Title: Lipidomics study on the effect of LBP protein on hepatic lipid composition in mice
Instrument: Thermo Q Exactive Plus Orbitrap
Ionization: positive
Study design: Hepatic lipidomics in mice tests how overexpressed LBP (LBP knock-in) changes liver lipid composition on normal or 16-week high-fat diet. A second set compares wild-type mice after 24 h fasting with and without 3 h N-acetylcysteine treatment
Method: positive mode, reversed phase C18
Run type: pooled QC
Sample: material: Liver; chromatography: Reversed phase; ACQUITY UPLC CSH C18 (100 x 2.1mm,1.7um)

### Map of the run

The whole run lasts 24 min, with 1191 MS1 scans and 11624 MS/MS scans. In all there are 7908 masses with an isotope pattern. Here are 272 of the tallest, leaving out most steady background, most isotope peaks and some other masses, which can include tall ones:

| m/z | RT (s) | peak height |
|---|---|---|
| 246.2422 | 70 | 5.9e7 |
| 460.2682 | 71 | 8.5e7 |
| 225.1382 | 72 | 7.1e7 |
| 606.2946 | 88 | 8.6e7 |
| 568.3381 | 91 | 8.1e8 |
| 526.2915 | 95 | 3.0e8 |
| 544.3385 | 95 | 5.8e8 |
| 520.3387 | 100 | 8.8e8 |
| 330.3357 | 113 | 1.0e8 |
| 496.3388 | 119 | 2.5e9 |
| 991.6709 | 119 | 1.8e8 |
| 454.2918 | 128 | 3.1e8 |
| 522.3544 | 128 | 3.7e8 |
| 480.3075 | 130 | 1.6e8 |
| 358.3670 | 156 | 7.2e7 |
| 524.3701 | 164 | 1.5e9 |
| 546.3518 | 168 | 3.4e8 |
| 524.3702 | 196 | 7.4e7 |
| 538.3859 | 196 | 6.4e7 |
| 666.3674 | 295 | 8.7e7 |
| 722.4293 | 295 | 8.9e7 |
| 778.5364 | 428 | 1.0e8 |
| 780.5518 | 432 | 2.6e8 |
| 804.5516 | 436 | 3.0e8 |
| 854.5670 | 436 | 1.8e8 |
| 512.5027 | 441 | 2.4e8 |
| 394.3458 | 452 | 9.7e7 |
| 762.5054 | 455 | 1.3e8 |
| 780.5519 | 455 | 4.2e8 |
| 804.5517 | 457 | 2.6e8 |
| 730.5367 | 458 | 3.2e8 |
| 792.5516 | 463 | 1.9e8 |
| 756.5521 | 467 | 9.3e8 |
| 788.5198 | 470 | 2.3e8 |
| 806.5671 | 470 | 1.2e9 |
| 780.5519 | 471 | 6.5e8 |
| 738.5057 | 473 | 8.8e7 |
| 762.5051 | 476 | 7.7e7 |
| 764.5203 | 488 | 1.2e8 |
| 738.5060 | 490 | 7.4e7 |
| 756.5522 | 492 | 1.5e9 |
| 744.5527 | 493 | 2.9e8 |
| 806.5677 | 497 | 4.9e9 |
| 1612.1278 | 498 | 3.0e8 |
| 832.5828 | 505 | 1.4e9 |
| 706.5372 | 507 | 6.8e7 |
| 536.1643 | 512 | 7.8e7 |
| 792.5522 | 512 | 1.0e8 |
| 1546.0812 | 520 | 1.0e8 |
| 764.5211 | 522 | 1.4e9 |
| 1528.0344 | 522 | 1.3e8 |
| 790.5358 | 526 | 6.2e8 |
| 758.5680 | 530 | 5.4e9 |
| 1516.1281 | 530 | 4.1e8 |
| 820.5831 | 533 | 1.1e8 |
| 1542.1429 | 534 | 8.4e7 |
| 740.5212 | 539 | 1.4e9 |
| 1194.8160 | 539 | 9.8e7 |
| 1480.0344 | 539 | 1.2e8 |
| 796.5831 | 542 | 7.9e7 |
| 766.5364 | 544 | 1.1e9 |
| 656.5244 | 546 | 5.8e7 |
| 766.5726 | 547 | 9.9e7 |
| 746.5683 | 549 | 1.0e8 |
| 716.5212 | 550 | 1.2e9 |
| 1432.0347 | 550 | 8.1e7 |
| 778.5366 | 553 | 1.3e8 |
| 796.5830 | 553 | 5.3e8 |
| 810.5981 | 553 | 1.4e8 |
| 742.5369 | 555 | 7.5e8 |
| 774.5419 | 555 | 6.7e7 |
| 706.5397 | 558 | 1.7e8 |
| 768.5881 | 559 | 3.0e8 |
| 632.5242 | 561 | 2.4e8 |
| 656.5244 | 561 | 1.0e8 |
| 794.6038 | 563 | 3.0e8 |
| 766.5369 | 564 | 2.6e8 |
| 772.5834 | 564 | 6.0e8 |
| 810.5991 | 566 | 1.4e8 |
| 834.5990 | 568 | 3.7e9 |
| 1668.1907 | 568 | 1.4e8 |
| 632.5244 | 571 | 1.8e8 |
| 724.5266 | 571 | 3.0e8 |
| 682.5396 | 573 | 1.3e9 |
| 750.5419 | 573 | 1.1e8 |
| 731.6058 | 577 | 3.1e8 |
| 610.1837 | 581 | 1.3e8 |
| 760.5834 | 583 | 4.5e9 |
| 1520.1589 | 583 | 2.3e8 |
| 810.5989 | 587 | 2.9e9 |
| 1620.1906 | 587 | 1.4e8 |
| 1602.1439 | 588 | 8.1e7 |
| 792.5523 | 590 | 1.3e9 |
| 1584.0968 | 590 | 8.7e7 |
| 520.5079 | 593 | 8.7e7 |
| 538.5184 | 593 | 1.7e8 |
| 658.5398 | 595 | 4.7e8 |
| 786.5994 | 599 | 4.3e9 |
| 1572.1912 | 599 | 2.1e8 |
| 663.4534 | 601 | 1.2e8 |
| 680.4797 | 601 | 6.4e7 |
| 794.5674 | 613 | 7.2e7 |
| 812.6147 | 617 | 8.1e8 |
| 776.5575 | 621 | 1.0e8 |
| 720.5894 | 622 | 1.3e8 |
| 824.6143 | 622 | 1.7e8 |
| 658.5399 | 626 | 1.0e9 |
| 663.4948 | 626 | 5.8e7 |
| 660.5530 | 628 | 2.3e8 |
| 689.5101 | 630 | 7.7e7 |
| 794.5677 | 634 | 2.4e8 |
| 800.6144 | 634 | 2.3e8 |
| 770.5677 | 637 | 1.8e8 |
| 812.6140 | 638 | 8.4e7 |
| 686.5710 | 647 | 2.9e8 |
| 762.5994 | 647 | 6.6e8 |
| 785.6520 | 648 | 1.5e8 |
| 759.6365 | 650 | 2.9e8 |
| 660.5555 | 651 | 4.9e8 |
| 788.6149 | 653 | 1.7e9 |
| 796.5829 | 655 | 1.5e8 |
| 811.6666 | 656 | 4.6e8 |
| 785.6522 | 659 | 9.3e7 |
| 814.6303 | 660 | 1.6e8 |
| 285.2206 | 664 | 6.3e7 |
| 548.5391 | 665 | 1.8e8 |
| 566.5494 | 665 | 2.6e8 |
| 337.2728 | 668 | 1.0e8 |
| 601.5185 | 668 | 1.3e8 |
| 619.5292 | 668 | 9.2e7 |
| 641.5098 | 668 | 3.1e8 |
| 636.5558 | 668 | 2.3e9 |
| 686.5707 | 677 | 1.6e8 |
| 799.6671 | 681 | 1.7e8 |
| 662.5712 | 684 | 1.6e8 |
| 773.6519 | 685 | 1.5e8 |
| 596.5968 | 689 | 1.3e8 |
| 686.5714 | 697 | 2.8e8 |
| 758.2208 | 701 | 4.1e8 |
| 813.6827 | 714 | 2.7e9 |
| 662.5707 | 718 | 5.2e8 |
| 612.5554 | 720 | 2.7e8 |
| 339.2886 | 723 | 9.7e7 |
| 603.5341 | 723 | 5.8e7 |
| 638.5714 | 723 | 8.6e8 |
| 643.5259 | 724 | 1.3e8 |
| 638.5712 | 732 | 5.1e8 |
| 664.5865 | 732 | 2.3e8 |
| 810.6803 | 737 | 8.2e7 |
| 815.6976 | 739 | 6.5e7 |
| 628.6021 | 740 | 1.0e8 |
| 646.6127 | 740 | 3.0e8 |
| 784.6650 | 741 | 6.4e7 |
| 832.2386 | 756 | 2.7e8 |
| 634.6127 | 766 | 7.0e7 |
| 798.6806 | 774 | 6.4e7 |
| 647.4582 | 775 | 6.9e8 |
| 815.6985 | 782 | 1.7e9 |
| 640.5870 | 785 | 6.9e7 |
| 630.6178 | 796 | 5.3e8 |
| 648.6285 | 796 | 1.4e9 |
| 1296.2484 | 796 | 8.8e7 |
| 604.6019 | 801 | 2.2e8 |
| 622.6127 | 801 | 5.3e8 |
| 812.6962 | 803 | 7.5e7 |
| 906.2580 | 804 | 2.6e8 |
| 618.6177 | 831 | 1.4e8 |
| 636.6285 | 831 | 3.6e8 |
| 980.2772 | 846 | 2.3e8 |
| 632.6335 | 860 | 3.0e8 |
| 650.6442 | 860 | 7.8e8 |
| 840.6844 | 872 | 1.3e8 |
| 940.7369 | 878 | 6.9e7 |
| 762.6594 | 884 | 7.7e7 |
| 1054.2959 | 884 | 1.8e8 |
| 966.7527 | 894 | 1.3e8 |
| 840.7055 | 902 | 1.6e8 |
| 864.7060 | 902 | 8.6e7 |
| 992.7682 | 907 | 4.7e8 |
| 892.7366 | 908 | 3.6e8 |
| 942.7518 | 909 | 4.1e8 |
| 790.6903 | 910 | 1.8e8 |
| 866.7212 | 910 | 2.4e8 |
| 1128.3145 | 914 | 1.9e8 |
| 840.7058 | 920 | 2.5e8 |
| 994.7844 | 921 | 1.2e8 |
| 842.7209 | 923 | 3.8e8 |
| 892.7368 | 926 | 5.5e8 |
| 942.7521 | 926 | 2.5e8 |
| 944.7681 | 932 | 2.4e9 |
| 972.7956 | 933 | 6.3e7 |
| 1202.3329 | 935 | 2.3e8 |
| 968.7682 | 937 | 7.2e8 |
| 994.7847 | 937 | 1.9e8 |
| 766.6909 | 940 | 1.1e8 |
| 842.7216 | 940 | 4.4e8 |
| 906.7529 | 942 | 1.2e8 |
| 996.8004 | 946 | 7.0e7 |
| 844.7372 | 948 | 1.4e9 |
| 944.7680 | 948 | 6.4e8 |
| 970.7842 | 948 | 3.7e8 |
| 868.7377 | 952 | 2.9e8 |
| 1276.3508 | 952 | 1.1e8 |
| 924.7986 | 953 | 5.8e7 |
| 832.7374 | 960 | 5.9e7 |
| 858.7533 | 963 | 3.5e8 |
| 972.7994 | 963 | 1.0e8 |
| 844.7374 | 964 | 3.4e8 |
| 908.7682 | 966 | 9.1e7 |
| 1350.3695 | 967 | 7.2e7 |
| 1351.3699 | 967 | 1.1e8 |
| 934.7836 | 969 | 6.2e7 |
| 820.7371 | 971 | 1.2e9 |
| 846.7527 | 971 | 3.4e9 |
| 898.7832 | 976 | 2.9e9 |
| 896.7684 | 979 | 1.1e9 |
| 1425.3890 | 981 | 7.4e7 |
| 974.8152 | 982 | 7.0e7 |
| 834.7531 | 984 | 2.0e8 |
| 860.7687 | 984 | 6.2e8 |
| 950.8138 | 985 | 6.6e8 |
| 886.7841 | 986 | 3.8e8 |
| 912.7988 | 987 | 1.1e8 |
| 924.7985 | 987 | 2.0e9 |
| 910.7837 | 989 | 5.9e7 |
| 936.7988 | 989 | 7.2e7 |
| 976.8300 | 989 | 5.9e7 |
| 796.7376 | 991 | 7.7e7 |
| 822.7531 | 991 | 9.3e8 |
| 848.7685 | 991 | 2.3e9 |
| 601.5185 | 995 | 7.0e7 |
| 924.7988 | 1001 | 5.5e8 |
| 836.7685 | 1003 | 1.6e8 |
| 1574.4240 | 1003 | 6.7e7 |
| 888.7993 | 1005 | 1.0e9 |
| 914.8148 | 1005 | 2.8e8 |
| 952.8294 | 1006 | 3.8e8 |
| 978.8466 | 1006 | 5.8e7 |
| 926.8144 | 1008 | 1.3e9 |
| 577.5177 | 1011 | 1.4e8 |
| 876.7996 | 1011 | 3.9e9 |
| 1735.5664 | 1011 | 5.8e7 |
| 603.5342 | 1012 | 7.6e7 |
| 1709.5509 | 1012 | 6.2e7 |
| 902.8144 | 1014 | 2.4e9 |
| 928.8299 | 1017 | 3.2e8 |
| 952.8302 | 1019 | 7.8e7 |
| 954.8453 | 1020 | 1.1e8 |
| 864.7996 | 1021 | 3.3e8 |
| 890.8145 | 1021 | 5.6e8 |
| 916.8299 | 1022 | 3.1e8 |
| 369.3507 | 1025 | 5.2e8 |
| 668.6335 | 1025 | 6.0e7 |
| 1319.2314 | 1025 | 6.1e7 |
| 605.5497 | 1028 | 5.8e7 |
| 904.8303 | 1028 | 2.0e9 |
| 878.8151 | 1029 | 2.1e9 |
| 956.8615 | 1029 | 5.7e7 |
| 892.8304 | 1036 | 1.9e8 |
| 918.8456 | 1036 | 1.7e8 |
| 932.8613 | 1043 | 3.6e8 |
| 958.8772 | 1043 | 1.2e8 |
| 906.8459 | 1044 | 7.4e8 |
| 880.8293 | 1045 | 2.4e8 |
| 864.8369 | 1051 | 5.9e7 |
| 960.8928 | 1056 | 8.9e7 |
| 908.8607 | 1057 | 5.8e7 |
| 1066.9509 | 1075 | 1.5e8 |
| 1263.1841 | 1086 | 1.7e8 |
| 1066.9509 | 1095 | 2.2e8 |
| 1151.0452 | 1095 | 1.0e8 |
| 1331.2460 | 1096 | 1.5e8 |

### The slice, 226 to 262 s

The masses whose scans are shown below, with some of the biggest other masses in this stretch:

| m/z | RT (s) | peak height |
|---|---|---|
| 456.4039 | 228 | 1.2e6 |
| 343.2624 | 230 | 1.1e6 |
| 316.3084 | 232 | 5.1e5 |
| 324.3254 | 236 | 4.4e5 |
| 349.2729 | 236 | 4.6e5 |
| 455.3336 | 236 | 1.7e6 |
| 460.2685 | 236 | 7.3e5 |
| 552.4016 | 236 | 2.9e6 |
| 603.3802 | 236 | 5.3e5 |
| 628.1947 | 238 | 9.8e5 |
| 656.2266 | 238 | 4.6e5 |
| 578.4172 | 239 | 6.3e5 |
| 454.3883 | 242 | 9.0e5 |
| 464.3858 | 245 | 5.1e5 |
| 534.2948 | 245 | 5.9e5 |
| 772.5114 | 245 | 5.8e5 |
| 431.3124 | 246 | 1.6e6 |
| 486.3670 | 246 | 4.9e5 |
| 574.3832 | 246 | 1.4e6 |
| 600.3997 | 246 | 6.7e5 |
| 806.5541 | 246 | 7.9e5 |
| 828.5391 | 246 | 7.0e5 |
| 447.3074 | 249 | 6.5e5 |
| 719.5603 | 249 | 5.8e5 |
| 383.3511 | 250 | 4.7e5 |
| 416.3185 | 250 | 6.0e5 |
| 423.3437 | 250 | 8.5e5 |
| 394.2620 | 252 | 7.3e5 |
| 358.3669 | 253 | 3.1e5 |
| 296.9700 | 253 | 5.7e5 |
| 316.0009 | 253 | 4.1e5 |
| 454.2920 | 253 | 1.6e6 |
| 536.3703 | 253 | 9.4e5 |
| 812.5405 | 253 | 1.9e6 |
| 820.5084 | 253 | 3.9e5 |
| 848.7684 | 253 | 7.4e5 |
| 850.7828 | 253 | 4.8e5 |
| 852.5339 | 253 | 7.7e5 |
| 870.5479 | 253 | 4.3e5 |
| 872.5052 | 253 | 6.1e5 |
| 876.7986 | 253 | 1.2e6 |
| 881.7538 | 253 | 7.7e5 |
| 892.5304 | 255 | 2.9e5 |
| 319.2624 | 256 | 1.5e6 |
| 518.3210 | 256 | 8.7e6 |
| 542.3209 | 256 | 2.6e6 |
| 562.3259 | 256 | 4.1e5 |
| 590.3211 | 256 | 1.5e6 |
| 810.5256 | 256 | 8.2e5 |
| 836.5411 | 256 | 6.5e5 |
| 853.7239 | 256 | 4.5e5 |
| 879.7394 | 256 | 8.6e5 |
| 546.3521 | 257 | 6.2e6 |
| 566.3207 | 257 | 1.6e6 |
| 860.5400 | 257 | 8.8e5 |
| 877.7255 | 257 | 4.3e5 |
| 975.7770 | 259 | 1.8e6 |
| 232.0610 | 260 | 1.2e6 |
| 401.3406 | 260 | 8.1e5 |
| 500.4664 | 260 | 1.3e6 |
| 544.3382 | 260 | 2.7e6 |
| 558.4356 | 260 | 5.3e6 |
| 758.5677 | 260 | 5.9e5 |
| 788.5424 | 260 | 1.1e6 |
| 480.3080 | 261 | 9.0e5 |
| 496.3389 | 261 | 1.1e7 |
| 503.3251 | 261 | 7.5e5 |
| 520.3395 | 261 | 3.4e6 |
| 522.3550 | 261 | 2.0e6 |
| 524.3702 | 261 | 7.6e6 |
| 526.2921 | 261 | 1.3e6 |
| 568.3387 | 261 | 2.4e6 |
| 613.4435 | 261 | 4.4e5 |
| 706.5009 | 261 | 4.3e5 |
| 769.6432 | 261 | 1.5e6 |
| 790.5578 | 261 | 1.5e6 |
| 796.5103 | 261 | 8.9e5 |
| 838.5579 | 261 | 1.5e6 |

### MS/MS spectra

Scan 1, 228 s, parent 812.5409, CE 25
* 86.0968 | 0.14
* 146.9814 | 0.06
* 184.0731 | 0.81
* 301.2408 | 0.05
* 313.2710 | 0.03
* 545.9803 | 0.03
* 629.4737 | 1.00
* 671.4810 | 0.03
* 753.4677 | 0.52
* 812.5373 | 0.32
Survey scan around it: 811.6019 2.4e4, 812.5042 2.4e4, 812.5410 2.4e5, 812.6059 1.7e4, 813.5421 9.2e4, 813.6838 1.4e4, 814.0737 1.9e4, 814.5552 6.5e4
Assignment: A weak lead: PC 34:2;O2, C42H80NO10P, [M+Na]+.
Peak formulas, by exact mass: m/z 812.5373 precursor | m/z 753.4677 C39H71NaO10P+ (loss of C3H9N) | m/z 629.4737 C37H66NaO6+ (loss of C5H14NO4P) | m/z 146.9814 C2H5NaO4P+ | m/z 86.0968 C5H12N+

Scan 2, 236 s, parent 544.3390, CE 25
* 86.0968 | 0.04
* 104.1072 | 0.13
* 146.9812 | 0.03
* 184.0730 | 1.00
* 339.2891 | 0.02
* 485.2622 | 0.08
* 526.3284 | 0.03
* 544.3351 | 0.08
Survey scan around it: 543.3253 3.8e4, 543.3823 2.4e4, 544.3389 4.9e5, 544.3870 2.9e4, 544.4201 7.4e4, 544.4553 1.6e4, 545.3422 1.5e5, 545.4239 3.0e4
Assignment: Probably LPC 20:4, C28H50NO7P, as [M+H]+.
Peak formulas, by exact mass: m/z 544.3351 precursor | m/z 184.0730 C5H15NO4P+ | m/z 104.1072 C5H14NO+ | m/z 86.0968 C5H12N+

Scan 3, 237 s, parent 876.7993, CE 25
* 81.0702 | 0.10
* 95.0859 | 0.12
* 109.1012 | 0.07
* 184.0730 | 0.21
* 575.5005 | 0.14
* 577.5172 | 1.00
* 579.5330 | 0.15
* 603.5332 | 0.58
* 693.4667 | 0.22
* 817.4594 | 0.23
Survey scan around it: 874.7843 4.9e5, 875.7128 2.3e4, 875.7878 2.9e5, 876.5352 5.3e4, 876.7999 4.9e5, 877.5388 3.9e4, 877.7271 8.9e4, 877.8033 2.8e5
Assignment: Level 3: TG 52:2 | C55H102O6 | [M+NH4]+.
Peak formulas, by exact mass: m/z 109.1012 C8H13+ | m/z 95.0859 C7H11+ | m/z 81.0702 C6H9+

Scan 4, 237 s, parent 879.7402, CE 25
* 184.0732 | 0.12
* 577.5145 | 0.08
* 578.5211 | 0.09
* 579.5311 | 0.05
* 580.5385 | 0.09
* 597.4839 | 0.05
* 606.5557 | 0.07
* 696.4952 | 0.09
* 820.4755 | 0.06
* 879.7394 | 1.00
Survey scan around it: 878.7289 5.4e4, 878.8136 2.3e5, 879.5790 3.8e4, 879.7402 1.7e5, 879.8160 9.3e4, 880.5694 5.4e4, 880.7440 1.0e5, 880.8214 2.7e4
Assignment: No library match. No confident formula.

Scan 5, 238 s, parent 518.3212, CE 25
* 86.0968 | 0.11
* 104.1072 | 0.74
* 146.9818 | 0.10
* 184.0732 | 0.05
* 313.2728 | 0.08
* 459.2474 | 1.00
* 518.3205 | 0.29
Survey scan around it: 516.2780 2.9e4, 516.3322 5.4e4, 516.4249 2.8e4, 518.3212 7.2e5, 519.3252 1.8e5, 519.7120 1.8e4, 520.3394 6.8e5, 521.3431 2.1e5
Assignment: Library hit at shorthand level: LPC 16:0 | C24H50NO7P | [M+Na]+. Branching and the place of the chain on the backbone are not determined.
Peak formulas, by exact mass: m/z 518.3205 precursor | m/z 459.2474 C21H41NaO7P+ (loss of C3H9N) | m/z 146.9818 C2H5NaO4P+ | m/z 104.1072 C5H14NO+ | m/z 86.0968 C5H12N+

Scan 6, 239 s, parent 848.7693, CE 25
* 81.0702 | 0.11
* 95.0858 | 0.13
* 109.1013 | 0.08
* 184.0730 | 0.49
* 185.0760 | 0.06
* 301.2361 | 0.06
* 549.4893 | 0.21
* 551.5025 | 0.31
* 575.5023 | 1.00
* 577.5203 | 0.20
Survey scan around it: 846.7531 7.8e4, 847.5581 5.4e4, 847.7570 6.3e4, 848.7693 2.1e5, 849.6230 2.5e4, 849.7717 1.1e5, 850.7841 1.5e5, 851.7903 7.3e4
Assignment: triacylglycerol; TG 50:2; C53H98O6; [M+NH4]+.
Peak formulas, by exact mass: m/z 577.5203 C37H69O4+ | m/z 575.5023 C37H67O4+ | m/z 551.5025 C35H67O4+ | m/z 549.4893 C35H65O4+ | m/z 109.1013 C8H13+ | m/z 95.0858 C7H11+ | m/z 81.0702 C6H9+

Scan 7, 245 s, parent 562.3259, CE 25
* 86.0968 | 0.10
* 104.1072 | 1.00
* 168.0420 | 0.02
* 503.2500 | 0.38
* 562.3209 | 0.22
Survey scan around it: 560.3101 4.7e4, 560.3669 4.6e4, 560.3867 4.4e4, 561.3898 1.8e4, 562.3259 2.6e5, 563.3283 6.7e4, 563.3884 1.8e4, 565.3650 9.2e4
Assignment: A weak lead: LPC 18:0, C26H54NO7P, [M+K]+.
Peak formulas, by exact mass: m/z 104.1072 C5H14NO+ | m/z 86.0968 C5H12N+

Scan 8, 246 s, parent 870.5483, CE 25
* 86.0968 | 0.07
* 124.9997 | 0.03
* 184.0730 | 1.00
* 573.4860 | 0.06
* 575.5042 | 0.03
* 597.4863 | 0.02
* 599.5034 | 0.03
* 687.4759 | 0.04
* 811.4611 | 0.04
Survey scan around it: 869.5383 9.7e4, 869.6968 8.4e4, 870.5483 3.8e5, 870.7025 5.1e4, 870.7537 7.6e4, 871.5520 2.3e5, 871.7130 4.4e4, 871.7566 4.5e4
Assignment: Best ion formula, uncertain: C46H81NO12P+.
Peak formulas, by exact mass: m/z 184.0730 C5H15NO4P+ | m/z 86.0968 C5H12N+
Possible structures (probability): CCCCCC(O)C=CC1C(=O)CC(O)C1CCCCCCC(=O)OC(COC(=O)CCCCCCCCc1oc(CCC)c(C)c1C)COP(=O)(O)OCC[N+](C)(C)C as [M+H]+: 0.15 | CCCCCC(O)C=CC1C(=O)CC(O)C1CCCCCCC(=O)OCC(COP(=O)(O)OCC[N+](C)(C)C)OC(=O)CCCCCCCCc1oc(CCC)c(C)c1C as [M+H]+: 0.08 | CCC=CCC(C=CC1C2CC(OO2)C1CC=CCCCC(=O)OC(COC(=O)CCCCCCCC=CCCCCCCCC)COP(=O)([O-])OCC[N+](C)(C)C)OO as [M+H]+: 0.03 | other: 0.74

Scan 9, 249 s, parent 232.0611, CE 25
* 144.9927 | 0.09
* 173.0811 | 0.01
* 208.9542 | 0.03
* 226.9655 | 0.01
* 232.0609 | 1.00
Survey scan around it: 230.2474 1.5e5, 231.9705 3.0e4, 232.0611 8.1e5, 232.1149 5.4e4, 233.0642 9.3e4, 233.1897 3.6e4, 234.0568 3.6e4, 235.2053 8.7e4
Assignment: 3[N-Morpholino]propane sulfonic acid, O=S(=O)(O)CCCN1CCOCC1; C7H15NO4S, [M+Na]+. No standard was run.
Peak formulas, by exact mass: m/z 232.0609 precursor | m/z 144.9927 C3H6NaO3S+ (loss of C4H9NO)
Possible structures for C7H15NO4S [M+Na]+ (probability): 3[N-Morpholino]propane sulfonic acid, O=S(=O)(O)CCCN1CCOCC1: 0.93 | other: 0.07

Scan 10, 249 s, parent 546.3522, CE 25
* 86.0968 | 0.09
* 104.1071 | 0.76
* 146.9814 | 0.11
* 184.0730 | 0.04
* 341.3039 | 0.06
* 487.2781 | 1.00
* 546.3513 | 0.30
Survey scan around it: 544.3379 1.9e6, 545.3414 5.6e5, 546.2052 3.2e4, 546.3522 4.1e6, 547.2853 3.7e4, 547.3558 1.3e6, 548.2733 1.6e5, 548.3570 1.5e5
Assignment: Lipid LPC 18:0 (C26H54NO7P, [M+Na]+), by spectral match. The spectrum gives chain length, not branching or attachment site.
Peak formulas, by exact mass: m/z 546.3513 precursor | m/z 146.9814 C2H5NaO4P+ | m/z 104.1071 C5H14NO+ | m/z 86.0968 C5H12N+

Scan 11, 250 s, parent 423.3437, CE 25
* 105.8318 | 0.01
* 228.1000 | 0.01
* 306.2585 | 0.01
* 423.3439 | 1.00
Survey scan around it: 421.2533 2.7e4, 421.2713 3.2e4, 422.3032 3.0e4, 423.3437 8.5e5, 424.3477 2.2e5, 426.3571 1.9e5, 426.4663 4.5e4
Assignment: Best ion formula, uncertain: C24H48NaO4+. A better scan would help confirm this.

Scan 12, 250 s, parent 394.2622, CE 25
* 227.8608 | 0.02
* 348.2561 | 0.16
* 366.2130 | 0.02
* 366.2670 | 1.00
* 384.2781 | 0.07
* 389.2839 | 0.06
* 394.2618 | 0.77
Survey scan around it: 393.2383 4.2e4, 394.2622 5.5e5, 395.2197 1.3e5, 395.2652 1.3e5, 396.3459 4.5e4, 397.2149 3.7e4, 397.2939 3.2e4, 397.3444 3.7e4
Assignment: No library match. Candidate ion formulas, none certain: C19H40NO5S+ 0.69. The first would be C19H39NO5S as [M+H]+. Under C19H40NO5S+: assigned product ions: 366.2670 C18H40NO4S+, 348.2561 C18H38NO3S+.

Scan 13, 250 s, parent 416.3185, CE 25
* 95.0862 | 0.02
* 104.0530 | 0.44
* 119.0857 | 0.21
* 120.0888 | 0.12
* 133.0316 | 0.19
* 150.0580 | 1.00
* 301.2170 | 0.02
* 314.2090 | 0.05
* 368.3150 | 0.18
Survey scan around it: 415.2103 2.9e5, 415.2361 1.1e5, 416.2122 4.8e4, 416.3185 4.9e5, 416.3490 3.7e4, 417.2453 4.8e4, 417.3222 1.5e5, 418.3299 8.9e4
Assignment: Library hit: CCCCCCCCCCCCCCCCCC(=O)NC(CCSC)C(=O)O; C23H45NO3S; [M+H]+. Branching and double-bond position are not determined by this spectrum.
Peak formulas, by exact mass: m/z 150.0580 C5H12NO2S+ | m/z 133.0316 C5H9O2S+ | m/z 119.0857 C9H11+ | m/z 104.0530 C4H10NS+ | m/z 95.0862 C7H11+

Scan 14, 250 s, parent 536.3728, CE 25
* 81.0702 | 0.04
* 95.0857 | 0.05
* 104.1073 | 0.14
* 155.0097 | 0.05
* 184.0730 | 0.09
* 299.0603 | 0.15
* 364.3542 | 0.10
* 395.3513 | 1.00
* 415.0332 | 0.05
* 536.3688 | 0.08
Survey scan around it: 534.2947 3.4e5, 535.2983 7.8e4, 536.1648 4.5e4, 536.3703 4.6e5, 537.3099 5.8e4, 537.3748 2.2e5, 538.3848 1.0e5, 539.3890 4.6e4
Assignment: Composition C27H55NO7P+; not identified further.
Peak formulas, by exact mass: m/z 536.3688 precursor | m/z 395.3513 C25H47O3+ (loss of C2H8NO4P) | m/z 184.0730 C5H15NO4P+ | m/z 104.1073 C5H14NO+ | m/z 95.0857 C7H11+ | m/z 81.0702 C6H9+

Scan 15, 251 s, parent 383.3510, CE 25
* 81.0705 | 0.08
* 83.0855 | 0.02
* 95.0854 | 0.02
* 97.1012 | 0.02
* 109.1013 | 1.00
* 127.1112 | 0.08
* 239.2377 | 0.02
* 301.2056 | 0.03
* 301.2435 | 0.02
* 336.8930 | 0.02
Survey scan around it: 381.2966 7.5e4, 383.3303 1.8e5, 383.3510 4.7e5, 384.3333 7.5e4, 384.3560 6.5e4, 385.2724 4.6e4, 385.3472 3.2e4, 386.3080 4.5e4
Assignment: Ion C24H47O3+, likely [M+H]+ of C24H46O3; structure open. Class: Fatty Acyls.
Peak formulas, by exact mass: m/z 127.1112 C8H15O+ | m/z 109.1013 C8H13+ | m/z 81.0705 C6H9+

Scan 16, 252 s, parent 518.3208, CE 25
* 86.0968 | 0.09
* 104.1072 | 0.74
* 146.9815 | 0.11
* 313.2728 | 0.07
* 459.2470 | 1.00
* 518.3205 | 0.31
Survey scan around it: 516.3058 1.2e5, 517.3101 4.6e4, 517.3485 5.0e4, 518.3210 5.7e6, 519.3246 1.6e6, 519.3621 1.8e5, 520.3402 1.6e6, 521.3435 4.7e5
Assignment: [M+Na]+ of LPC 16:0, C24H50NO7P; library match, given at the level the spectrum supports.
Peak formulas, by exact mass: m/z 518.3205 precursor | m/z 146.9815 C2H5NaO4P+ | m/z 104.1072 C5H14NO+ | m/z 86.0968 C5H12N+

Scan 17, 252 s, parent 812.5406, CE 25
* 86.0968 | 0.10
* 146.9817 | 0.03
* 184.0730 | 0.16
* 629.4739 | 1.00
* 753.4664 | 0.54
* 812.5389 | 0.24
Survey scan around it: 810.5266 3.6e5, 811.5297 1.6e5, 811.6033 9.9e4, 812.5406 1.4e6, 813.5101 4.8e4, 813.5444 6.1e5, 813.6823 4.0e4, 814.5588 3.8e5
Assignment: Probably PC 34:2;O2, C42H80NO10P, as [M+Na]+. This ion alone may not settle the call.
Peak formulas, by exact mass: m/z 812.5389 precursor | m/z 753.4664 C39H71NaO10P+ (loss of C3H9N) | m/z 86.0968 C5H12N+

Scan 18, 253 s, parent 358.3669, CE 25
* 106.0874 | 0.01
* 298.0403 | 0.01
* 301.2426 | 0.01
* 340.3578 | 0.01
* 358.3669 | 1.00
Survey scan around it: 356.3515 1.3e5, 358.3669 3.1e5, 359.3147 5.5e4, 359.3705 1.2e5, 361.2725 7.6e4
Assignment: Composition C22H48NO2+; not identified further.
Peak formulas, by exact mass: m/z 358.3669 precursor | m/z 340.3578 C22H46NO+ (loss of H2O) | m/z 106.0874 C4H12NO2+
Possible structures for C22H44O2 [M+NH4]+ (probability): behenic-acid, CCCCCCCCCCCCCCCCCCCCCC(=O)O: 0.27 | other: 0.73

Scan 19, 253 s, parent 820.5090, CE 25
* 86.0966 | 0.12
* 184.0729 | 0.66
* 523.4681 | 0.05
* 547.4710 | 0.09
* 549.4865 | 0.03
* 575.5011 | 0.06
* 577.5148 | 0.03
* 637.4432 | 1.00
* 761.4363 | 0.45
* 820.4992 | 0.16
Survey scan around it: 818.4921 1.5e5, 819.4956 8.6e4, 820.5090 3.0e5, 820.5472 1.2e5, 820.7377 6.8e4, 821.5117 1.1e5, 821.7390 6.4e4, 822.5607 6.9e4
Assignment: Best ion formula, uncertain: C43H76NNaO10P+. Class: Glycerophospholipids.
Peak formulas, by exact mass: m/z 761.4363 C40H67NaO10P+ (loss of C3H9N) | m/z 575.5011 C35H68NaO4+ | m/z 86.0966 C5H12N+
Possible structures for C43H76NO10P [M+Na]+ (probability): CCCCCCCCCCCCCCC(=O)OCC(COP(=O)([O-])OCC[N+](C)(C)C)OC(=O)CCCC=CCC1C=CC(=O)C1C=CC(O)CCCCC: 0.08 | CCCCCCCCCCCCCCC(=O)OC(COC(=O)CCCC=CCC1C=CC(=O)C1C=CC(O)CCCCC)COP(=O)([O-])OCC[N+](C)(C)C: 0.05 | other: 0.87

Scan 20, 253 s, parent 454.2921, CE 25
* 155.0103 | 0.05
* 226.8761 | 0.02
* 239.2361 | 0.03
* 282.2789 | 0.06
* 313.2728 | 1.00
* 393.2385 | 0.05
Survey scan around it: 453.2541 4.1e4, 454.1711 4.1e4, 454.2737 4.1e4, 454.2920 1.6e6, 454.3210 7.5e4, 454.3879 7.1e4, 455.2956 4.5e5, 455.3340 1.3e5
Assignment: Fragments are those of a lysophosphatidylethanolamine. Mass fits LPE 16:0, C21H44NO7P, as [M+H]+.
Peak formulas, by exact mass: m/z 282.2789 C18H36NO+ (loss of C3H9O6P) | m/z 155.0103 C3H8O5P+

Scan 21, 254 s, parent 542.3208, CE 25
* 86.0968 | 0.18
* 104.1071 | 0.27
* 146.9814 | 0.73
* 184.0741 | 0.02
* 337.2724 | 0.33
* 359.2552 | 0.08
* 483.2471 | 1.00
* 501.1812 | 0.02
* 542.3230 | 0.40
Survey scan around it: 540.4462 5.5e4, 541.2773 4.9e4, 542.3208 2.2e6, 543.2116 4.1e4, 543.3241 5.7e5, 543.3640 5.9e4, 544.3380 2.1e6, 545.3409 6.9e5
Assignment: Ion C26H50NNaO7P+, likely [M+Na]+ of C26H50NO7P; structure open.
Peak formulas, by exact mass: m/z 542.3230 precursor | m/z 483.2471 C23H41NaO7P+ (loss of C3H9N) | m/z 359.2552 C21H36NaO3+ (loss of C5H14NO4P) | m/z 337.2724 C19H38NaO3+ | m/z 146.9814 C2H5NaO4P+ | m/z 104.1071 C5H14NO+ | m/z 86.0968 C5H12N+

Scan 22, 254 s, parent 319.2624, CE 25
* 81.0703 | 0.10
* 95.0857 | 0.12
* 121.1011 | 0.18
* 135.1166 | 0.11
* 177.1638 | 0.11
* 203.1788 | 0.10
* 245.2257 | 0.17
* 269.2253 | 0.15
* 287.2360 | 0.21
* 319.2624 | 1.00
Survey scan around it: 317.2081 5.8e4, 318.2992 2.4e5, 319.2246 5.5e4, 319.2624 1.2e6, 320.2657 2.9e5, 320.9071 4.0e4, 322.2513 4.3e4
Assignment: A weak lead: FA 20:4 methyl ester, C21H34O2, [M+H]+.
Peak formulas, by exact mass: m/z 319.2624 precursor | m/z 177.1638 C13H21+ (loss of C8H14O2) | m/z 135.1166 C10H15+ (loss of C11H20O2) | m/z 121.1011 C9H13+ (loss of C12H22O2) | m/z 95.0857 C7H11+ | m/z 81.0703 C6H9+

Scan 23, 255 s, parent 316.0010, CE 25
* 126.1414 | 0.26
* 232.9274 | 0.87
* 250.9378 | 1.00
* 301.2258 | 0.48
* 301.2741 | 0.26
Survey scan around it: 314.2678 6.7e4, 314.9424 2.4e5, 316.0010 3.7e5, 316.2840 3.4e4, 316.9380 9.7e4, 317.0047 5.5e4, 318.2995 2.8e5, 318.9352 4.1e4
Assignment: Reads as inorganic or metal-containing ion.

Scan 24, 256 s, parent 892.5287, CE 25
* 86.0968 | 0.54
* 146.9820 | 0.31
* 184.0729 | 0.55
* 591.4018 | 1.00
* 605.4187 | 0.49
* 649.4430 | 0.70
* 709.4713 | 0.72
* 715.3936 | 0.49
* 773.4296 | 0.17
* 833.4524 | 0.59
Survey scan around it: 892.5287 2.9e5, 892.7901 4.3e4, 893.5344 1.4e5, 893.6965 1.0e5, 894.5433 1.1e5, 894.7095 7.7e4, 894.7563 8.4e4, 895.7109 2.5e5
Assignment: Best ion formula, uncertain: C46H80NNaO12P+.
Peak formulas, by exact mass: m/z 715.3936 C38H61NaO9P+ (loss of C8H19NO3) | m/z 146.9820 C2H5NaO4P+ | m/z 86.0968 C5H12N+

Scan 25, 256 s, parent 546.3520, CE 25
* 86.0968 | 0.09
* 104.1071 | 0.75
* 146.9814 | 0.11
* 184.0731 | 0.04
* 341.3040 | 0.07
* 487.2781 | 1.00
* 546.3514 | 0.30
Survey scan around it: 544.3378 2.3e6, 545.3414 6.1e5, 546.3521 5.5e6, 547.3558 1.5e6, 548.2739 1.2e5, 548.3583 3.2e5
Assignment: C26H54NO7P, seen as [M+Na]+: LPC 18:0.
Peak formulas, by exact mass: m/z 546.3514 precursor | m/z 146.9814 C2H5NaO4P+ | m/z 104.1071 C5H14NO+ | m/z 86.0968 C5H12N+

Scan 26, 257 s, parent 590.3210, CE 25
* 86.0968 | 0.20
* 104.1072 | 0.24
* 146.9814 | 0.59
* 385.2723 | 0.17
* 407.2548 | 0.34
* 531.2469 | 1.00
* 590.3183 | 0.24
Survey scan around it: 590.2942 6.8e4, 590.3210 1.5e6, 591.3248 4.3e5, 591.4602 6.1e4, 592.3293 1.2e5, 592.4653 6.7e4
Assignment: Composition C30H50NNaO7P+; not identified further.
Peak formulas, by exact mass: m/z 590.3183 precursor | m/z 146.9814 C2H5NaO4P+ | m/z 104.1072 C5H14NO+ | m/z 86.0968 C5H12N+

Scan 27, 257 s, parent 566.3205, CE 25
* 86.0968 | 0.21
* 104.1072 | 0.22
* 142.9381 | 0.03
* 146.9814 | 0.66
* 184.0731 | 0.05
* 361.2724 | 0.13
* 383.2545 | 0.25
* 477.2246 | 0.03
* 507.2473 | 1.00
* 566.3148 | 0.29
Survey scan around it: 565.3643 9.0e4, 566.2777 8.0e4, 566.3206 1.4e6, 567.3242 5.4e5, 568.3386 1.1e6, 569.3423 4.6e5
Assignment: This mass peaks at the same time as that of scan 2, and together they fit one molecule, C28H50NO7P, as [M+H]+ there and [M+Na]+ here. Probably LPC 20:4, C28H50NO7P, as [M+Na]+.
Peak formulas, by exact mass: m/z 507.2473 C25H41NaO7P+ (loss of C3H9N) | m/z 361.2724 C21H38NaO3+ | m/z 146.9814 C2H5NaO4P+ | m/z 104.1072 C5H14NO+ | m/z 86.0968 C5H12N+

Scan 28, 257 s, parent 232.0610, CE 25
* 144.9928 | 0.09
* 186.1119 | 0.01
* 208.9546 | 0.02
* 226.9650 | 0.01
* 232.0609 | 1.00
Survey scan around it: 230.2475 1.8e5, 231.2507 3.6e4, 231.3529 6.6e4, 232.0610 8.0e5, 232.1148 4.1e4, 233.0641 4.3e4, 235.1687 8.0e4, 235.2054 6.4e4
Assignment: 3[N-Morpholino]propane sulfonic acid, O=S(=O)(O)CCCN1CCOCC1; C7H15NO4S, [M+Na]+. No standard was run.
Peak formulas, by exact mass: m/z 232.0609 precursor | m/z 144.9928 C3H6NaO3S+ (loss of C4H9NO)
Possible structures for C7H15NO4S [M+Na]+ (probability): 3[N-Morpholino]propane sulfonic acid, O=S(=O)(O)CCCN1CCOCC1: 0.93 | other: 0.07

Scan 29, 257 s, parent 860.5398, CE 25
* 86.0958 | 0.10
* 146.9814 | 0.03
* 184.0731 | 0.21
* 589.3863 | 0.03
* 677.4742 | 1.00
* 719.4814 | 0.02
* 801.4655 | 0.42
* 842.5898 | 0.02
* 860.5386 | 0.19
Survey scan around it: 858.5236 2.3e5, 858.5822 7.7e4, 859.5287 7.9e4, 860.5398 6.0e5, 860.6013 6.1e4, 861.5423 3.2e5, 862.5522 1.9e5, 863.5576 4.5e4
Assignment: Probably PC 38:6;O2, C46H80NO10P, as [M+Na]+.
Peak formulas, by exact mass: m/z 860.5386 precursor | m/z 86.0958 C5H12N+

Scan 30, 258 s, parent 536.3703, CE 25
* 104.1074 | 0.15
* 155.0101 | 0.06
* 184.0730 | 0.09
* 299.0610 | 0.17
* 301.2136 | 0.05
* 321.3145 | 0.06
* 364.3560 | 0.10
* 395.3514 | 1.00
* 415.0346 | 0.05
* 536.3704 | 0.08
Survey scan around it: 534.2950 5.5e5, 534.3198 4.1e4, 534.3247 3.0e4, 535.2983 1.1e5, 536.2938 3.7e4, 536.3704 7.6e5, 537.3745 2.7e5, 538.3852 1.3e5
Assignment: Composition C27H55NO7P+; not identified further.
Peak formulas, by exact mass: m/z 536.3704 precursor | m/z 395.3514 C25H47O3+ (loss of C2H8NO4P) | m/z 321.3145 C22H41O+ | m/z 184.0730 C5H15NO4P+ | m/z 155.0101 C3H8O5P+ | m/z 104.1074 C5H14NO+

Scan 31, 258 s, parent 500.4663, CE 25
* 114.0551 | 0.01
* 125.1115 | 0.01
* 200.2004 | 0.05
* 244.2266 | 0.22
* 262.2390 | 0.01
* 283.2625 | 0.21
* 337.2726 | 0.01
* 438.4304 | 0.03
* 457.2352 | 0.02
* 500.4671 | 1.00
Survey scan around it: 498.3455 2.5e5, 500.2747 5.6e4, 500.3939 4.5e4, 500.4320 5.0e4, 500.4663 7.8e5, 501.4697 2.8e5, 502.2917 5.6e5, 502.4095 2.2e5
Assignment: Ion C30H62NO4+, likely [M+H]+ of C30H61NO4; structure open.
Peak formulas, by exact mass: m/z 500.4671 precursor | m/z 438.4304 C28H56NO2+ (loss of C2H6O2) | m/z 262.2390 C14H32NO3+ | m/z 244.2266 C14H30NO2+ | m/z 200.2004 C12H26NO+ | m/z 114.0551 C5H8NO2+
Possible structures for C30H61NO4 [M+H]+ (probability): CCCCCCCCCCCCCCCC(=O)OCCN(CCCCCCCC)CCOCCO (in silico): 0.20 | other: 0.80

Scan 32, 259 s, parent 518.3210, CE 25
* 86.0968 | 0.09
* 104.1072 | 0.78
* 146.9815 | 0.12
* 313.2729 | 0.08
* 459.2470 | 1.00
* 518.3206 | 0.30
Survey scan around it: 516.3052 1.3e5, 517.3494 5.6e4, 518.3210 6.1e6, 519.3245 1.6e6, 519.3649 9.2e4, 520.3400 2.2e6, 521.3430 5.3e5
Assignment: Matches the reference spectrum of LPC 16:0: C24H50NO7P, ion [M+Na]+.
Peak formulas, by exact mass: m/z 518.3206 precursor | m/z 146.9815 C2H5NaO4P+ | m/z 104.1072 C5H14NO+ | m/z 86.0968 C5H12N+

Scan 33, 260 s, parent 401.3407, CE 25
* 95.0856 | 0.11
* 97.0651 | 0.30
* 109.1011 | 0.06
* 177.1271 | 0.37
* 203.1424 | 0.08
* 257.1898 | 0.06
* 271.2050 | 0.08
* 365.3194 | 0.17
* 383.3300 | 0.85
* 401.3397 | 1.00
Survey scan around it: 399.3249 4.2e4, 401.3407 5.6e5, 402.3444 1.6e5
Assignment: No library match. Candidate ion formulas, none certain: C27H45O2+ 0.97. Under C27H45O2+: assigned product ions: 383.3300 C27H43O+, 365.3194 C27H41+, 271.2050 C19H27O+, 257.1898 C18H25O+, 177.1271 C12H17O+, 109.1011 C8H13+, 97.0651 C6H9O+, 95.0856 C7H11+.

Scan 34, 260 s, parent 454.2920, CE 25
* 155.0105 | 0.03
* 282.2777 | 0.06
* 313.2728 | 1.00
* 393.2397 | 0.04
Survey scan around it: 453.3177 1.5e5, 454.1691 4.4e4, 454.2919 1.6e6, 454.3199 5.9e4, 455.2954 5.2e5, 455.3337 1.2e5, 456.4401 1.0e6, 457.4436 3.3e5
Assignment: [M+H]+ of LPE 16:0, C21H44NO7P (rule-based lipid annotation).

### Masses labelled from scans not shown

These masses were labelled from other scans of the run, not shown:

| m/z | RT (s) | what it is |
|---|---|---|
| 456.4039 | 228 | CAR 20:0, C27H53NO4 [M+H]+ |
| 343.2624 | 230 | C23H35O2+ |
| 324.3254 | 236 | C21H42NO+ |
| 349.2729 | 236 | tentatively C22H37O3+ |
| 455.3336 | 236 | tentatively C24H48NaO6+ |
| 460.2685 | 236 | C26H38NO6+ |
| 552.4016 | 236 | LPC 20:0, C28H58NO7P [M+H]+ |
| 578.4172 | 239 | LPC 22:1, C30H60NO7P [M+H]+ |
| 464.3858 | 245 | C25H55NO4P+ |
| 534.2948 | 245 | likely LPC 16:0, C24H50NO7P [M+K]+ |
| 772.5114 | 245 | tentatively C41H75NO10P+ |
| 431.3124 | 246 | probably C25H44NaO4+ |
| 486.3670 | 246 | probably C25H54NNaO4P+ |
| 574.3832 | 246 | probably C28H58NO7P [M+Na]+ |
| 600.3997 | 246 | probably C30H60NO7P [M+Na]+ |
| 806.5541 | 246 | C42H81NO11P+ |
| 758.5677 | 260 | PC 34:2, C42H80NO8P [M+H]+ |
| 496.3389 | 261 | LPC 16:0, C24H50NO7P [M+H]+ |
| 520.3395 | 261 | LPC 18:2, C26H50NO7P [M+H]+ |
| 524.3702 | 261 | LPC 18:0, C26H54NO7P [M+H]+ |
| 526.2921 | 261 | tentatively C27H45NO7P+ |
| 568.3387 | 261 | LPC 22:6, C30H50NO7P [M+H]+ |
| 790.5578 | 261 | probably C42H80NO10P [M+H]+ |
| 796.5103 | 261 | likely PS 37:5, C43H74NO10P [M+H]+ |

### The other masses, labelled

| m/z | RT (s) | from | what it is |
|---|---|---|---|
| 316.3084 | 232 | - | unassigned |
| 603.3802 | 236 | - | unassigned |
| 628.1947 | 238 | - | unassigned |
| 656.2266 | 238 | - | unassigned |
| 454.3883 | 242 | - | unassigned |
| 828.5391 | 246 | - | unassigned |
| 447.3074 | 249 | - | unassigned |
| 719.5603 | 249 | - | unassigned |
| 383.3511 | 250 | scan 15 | probably C24H46O3 [M+H]+ |
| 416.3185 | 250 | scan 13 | putatively CCCCCCCCCCCCCCCCCC(=O)NC(CCSC)C(=O)O or an isomer, C23H45NO3S [M+H]+ |
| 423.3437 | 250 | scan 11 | tentatively C24H48NaO4+ |
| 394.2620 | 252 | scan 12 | unassigned |
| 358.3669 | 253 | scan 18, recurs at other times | C22H48NO2+ (perhaps background, or a peak's tail) |
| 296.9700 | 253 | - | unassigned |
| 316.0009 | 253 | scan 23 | probably an inorganic or metal-containing ion |
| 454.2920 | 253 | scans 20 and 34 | LPE 16:0, C21H44NO7P [M+H]+ |
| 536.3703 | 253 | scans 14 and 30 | C27H55NO7P+ |
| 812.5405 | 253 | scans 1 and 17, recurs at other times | likely PC 34:2;O2, C42H80NO10P [M+Na]+ (perhaps background, or a peak's tail) |
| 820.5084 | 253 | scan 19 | tentatively C43H76NNaO10P+ |
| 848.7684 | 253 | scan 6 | TG 50:2, C53H98O6 [M+NH4]+ |
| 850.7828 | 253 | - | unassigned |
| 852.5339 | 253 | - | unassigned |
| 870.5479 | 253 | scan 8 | tentatively C46H81NO12P+ |
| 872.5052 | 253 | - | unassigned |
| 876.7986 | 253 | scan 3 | TG 52:2, C55H102O6 [M+NH4]+ |
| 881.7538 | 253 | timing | probably [M+Na]+ of the molecule that gives 876.7986 (TG 52:2) |
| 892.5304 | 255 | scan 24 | tentatively C46H80NNaO12P+ |
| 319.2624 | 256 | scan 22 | tentatively FA 20:4 methyl ester, C21H34O2 [M+H]+ |
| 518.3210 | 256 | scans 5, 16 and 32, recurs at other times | putatively LPC 16:0, C24H50NO7P [M+Na]+ (perhaps background, or a peak's tail) |
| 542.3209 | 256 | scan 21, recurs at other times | probably C26H50NO7P [M+Na]+ (perhaps background, or a peak's tail) |
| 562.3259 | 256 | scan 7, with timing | probably [M+K]+ of the molecule that gives 524.3702 (LPC 18:0) |
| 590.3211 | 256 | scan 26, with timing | probably [M+Na]+ of the molecule that gives 568.3387 (LPC 22:6) |
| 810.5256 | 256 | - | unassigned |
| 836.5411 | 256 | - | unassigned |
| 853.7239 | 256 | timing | probably [M+Na]+ of the molecule that gives 848.7684 (TG 50:2) |
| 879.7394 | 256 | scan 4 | unassigned |
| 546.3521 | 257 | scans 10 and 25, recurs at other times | putatively LPC 18:0, C26H54NO7P [M+Na]+ (perhaps background, or a peak's tail) |
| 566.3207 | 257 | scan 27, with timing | probably [M+Na]+ of the molecule that gives 544.3382 (likely LPC 20:4) |
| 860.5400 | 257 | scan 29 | likely PC 38:6;O2, C46H80NO10P [M+Na]+ |
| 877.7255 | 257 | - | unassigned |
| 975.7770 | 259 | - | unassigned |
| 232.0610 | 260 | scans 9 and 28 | 3[N-Morpholino]propane sulfonic acid, C7H15NO4S [M+Na]+, usually a lab contaminant |
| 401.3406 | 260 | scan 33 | unassigned |
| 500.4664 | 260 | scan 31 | probably C30H61NO4 [M+H]+ |
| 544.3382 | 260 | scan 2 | likely LPC 20:4, C28H50NO7P [M+H]+ |
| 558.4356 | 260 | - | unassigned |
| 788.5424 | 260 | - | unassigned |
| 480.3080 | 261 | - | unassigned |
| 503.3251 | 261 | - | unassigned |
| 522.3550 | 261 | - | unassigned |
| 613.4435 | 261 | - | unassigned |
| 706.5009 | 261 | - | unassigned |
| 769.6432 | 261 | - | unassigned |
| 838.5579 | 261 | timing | probably [M+H]+ of the molecule that gives 860.5400 (likely PC 38:6;O2) |

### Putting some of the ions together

- At 253 s, 2 masses probably come from one molecule, TG 52:2 (C55H102O6): 876.7986 [M+NH4]+ and 881.7538 [M+Na]+.
- At 253 s, 2 masses probably come from one molecule, TG 50:2 (C53H98O6): 848.7684 [M+NH4]+ and 853.7239 [M+Na]+.
- At 257 s, 2 masses probably come from one molecule, likely PC 38:6;O2 (C46H80NO10P): 860.5400 [M+Na]+ and 838.5579 [M+H]+.
- At 260 s, 2 masses probably come from one molecule, likely LPC 20:4 (C28H50NO7P): 544.3382 [M+H]+ and 566.3207 [M+Na]+.
- At 261 s, 2 masses probably come from one molecule, LPC 18:0 (C26H54NO7P): 524.3702 [M+H]+ and 562.3259 [M+K]+.
- At 261 s, 2 masses probably come from one molecule, LPC 22:6 (C30H50NO7P): 568.3387 [M+H]+ and 590.3211 [M+Na]+.